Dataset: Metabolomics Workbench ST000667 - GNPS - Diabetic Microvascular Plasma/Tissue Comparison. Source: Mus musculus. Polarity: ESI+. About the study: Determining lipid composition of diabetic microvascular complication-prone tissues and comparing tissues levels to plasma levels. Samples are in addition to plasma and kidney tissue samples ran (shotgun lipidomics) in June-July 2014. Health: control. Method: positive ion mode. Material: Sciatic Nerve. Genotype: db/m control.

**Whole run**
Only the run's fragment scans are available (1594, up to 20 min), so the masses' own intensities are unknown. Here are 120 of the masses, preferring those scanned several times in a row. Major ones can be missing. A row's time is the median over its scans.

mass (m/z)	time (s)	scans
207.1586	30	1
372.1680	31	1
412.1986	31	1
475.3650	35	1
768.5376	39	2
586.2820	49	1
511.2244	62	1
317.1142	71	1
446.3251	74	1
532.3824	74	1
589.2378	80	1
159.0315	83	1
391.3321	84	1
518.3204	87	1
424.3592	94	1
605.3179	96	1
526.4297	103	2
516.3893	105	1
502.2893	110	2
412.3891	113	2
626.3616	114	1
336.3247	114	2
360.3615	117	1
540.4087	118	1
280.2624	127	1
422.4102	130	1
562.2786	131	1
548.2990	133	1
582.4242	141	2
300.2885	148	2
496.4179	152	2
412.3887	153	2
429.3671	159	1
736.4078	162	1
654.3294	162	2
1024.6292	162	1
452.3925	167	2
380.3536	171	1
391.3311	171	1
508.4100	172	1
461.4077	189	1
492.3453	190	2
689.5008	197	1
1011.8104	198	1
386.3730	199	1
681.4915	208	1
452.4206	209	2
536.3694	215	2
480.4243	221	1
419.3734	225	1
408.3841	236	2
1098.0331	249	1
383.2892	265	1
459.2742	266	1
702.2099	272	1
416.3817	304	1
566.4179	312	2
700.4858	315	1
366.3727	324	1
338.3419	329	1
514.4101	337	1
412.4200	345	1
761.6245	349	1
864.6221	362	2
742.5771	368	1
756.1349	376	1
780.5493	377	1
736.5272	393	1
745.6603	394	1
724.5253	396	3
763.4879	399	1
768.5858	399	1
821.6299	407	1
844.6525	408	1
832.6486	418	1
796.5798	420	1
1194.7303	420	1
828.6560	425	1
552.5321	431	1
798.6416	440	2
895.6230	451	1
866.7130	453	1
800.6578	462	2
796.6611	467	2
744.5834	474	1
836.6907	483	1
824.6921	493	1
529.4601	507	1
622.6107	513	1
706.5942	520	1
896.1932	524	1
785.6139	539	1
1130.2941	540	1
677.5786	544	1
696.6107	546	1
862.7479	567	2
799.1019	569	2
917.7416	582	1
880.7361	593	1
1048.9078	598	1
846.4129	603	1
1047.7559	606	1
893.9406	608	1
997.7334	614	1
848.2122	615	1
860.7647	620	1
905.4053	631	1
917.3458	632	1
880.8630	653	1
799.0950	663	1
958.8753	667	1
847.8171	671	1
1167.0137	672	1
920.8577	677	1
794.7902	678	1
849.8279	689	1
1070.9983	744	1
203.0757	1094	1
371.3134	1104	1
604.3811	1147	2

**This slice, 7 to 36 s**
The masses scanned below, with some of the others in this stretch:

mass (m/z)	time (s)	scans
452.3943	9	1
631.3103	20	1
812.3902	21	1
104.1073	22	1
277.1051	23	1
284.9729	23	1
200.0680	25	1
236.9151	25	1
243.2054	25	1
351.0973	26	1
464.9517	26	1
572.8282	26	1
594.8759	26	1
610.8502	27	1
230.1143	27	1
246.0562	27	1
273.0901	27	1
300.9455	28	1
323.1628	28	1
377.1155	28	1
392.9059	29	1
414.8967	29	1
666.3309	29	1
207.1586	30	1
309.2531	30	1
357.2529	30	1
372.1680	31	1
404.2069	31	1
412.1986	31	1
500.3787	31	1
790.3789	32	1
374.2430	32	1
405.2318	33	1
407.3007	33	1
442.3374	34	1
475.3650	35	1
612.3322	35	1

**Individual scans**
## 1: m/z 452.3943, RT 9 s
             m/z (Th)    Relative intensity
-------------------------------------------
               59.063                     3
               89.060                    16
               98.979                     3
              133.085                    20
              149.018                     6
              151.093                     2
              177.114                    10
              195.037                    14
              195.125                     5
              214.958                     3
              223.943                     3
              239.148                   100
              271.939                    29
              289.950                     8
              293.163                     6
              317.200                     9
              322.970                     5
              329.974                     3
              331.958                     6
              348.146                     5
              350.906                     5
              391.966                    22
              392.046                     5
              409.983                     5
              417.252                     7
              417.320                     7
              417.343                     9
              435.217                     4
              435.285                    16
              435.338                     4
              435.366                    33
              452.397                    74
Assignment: Ion formula probably C24H54NO6+.
Possible structures for C24H50O6 [M+NH4]+ (probability): CCCCCCCCCCCCCCOCCOCCOCCOCCOCCO (0.40) | something else (0.60)
Peak formulas, by exact mass: 239.148 C10H23O6+ | 435.366 C24H51O6+ (NH3 lost) | 452.397 C24H54NO6+ (precursor)

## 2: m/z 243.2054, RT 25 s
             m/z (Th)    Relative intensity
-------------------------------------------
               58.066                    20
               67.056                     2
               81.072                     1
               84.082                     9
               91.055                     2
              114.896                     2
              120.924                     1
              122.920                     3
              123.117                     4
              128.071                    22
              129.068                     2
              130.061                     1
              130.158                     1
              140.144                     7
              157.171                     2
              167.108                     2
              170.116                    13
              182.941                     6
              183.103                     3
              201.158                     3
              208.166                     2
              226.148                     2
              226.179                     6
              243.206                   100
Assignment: By mass alone: 130.158 C8H20N+, 123.117 C9H15+.

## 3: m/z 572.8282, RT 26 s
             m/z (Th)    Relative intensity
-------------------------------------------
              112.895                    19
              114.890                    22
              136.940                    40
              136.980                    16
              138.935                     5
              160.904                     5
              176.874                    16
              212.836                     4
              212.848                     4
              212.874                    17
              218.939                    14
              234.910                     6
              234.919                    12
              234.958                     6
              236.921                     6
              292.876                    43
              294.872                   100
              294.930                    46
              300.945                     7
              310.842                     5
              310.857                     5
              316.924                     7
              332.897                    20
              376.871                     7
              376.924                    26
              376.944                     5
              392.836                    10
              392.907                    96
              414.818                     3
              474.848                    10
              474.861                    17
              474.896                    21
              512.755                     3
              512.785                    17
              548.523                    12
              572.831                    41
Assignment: Likely inorganic or metal-containing ion.

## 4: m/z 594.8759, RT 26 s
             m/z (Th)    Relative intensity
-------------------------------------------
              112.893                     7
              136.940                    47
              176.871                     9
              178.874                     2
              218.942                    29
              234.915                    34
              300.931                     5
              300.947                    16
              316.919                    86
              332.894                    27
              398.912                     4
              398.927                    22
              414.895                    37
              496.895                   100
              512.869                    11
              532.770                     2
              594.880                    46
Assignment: Likely inorganic or metal-containing ion.

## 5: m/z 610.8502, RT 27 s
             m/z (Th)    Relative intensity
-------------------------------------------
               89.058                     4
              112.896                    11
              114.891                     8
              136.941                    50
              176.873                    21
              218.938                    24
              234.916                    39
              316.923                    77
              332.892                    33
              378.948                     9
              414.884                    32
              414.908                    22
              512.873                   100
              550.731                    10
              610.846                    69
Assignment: Likely inorganic or metal-containing ion.

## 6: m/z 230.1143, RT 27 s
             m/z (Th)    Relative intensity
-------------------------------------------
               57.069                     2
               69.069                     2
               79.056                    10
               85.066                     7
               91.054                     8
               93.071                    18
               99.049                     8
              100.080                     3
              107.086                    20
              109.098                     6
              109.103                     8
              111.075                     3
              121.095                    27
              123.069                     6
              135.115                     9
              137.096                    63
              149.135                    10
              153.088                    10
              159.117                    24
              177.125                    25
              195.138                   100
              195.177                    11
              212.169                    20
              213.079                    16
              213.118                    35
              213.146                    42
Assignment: Ion formula probably C9H21KNO3+. Another ion of the same compound would help confirm this.

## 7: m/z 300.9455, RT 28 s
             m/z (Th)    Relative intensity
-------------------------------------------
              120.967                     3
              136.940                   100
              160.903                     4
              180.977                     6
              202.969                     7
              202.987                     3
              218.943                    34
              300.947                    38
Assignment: Likely inorganic or metal-containing ion.

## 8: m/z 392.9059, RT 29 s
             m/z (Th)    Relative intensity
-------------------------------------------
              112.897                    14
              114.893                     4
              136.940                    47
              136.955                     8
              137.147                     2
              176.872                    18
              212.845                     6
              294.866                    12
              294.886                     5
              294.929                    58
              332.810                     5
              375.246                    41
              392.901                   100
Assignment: Likely inorganic or metal-containing ion.

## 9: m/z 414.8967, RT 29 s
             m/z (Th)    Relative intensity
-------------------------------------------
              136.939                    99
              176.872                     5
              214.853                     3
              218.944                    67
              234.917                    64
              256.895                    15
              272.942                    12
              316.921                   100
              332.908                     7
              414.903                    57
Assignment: Likely inorganic or metal-containing ion.

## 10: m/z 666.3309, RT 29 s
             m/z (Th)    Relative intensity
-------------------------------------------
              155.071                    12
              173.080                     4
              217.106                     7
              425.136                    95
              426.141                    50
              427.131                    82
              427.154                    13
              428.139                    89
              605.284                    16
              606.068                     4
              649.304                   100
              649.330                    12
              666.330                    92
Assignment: Ion formula probably C30H52NO15+. Likely class: Carboxylic acids and derivatives. This scan alone may not settle the call.
Peak formulas, by exact mass: 155.071 C8H11O3+ | 173.080 C8H13O4+ | 427.131 C15H25NO13+• | 428.139 C15H26NO13+ | 605.284 C28H45O14+ (C2H7NO lost) | 649.304 C30H49O15+ (NH3 lost) | 649.330 C30H51NO14+• | 666.330 C30H52NO15+ (precursor)

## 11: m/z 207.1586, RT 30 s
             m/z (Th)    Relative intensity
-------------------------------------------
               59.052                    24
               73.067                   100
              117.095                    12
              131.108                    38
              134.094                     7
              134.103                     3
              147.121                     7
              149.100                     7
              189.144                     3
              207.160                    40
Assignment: Composition C10H23O4+; not identified further. Another ion of the same compound would help confirm this. Much of the strong signal is not assigned to this ion.

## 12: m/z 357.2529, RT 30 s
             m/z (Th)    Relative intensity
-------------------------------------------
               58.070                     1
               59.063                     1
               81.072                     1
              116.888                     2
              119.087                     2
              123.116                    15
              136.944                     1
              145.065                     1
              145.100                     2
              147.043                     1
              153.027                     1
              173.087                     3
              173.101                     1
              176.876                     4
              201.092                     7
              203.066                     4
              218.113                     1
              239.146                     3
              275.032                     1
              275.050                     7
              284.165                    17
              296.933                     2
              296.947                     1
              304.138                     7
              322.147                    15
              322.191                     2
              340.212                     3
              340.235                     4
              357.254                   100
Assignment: Ion formula probably C22H33N2O2+.

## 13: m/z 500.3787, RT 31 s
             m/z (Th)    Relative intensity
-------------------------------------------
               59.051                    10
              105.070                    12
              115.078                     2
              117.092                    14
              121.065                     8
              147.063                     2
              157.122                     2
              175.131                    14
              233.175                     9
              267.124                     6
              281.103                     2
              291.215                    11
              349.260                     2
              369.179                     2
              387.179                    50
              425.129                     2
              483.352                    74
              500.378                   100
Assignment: [M+NH4]+ of C24H50O9, probably PPG (8), CC(O)COC(C)COC(C)COC(C)COC(C)COC(C)COC(C)COC(C)CO. Likely class: Organooxygen compounds.
Possible structures for C24H50O9 [M+NH4]+ (probability): PPG (8), CC(O)COC(C)COC(C)COC(C)COC(C)COC(C)COC(C)COC(C)CO (0.71) | CC(O)COC(C)COC(C)COC(C)COCC(C)OCC(C)OCC(C)OCC(C)O (0.08) | OCCCOCCCOCCCOCCCOCCCOCCCOCCCOCCCO (0.04) | something else (0.17)
Peak formulas, by exact mass: 105.070 C8H9+ | 117.092 C6H13O2+ | 121.065 C8H9O+ | 233.175 C12H25O4+ | 483.352 C24H51O9+ (NH3 lost) | 500.378 C24H54NO9+ (precursor)

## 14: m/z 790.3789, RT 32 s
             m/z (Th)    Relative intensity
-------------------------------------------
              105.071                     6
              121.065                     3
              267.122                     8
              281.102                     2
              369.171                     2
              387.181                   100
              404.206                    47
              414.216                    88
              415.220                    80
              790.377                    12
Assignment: Likely formula C22H26O6 ([2M+NH4]+, ion C44H56NO12+). Another ion of the same compound would help confirm this.
Peak formulas, by exact mass: 105.071 C8H9+ | 267.122 C14H19O5+ | 387.181 C22H27O6+ | 404.206 C22H30NO6+ | 790.377 C44H56NO12+ (precursor)

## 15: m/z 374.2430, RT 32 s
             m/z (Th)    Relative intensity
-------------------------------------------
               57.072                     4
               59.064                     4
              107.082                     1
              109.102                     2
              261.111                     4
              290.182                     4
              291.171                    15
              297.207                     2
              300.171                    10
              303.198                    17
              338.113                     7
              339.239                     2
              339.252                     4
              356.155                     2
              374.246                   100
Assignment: Ranked ion formulas (unconfirmed): C21H32N3O3+, score 0.14. By mass alone: 109.102 C8H13+.

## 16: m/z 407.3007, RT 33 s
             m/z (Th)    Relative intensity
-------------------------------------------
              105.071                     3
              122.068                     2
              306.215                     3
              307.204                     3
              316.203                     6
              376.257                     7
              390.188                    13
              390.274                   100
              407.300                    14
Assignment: Ion formula probably C22H39N4O3+.
Peak formulas, by exact mass: 390.274 C22H36N3O3+ (NH3 lost) | 407.300 C22H39N4O3+ (precursor)

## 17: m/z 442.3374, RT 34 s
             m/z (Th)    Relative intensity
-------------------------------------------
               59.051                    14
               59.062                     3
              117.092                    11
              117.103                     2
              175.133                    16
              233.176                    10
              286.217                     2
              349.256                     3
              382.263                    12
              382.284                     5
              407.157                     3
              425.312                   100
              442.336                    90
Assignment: Likely PPG (7), CC(O)COC(C)COC(C)COC(C)COC(C)COC(C)COC(C)CO or a close isomer (C21H44O8, [M+NH4]+). Likely class: Organooxygen compounds.
Possible structures for C21H44O8 [M+NH4]+ (probability): PPG (7), CC(O)COC(C)COC(C)COC(C)COC(C)COC(C)COC(C)CO (0.41) | CC(O)COCC(C)OCC(C)OCC(C)OCC(C)OCC(C)OCC(C)O (0.07) | OCCCOCCCOCCCOCCCOCCCOCCCOCCCO (0.06) | something else (0.46)
Peak formulas, by exact mass: 117.092 C6H13O2+ | 175.133 C9H19O3+ | 233.176 C12H25O4+ | 425.312 C21H45O8+ (NH3 lost) | 442.336 C21H48NO8+ (precursor)

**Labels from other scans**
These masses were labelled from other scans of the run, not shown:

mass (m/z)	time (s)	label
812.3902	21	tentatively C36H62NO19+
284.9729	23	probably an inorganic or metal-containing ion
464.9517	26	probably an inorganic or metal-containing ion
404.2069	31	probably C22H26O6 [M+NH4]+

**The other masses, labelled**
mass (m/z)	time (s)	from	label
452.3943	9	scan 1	tentatively C24H54NO6+
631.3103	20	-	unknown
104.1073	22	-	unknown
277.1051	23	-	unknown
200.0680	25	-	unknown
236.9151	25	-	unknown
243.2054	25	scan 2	unknown
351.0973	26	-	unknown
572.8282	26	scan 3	probably an inorganic or metal-containing ion
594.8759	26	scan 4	probably an inorganic or metal-containing ion
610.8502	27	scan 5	probably an inorganic or metal-containing ion
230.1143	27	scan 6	tentatively C9H21KNO3+
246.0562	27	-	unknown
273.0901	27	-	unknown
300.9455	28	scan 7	probably an inorganic or metal-containing ion
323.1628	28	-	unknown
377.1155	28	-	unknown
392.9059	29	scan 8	probably an inorganic or metal-containing ion
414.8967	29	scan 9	probably an inorganic or metal-containing ion
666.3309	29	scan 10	tentatively C30H52NO15+
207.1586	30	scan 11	probably C10H23O4+ (the spectrum may be mixed)
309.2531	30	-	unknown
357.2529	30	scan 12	tentatively C22H33N2O2+
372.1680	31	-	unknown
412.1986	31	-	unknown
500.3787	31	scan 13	likely PPG (8), C24H50O9 [M+NH4]+, usually a lab contaminant
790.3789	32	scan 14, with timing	probably [2M+NH4]+ of the molecule that gives 404.2069 (C22H26O6)
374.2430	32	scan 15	unknown
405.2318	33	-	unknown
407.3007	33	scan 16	tentatively C22H39N4O3+
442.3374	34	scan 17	likely PPG (7) or an isomer, C21H44O8 [M+NH4]+, usually a lab contaminant
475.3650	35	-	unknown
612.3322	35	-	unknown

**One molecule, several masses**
- At 31 s, 2 masses probably come from one molecule, C22H26O6: 404.2069 [M+NH4]+ and 790.3789 [2M+NH4]+.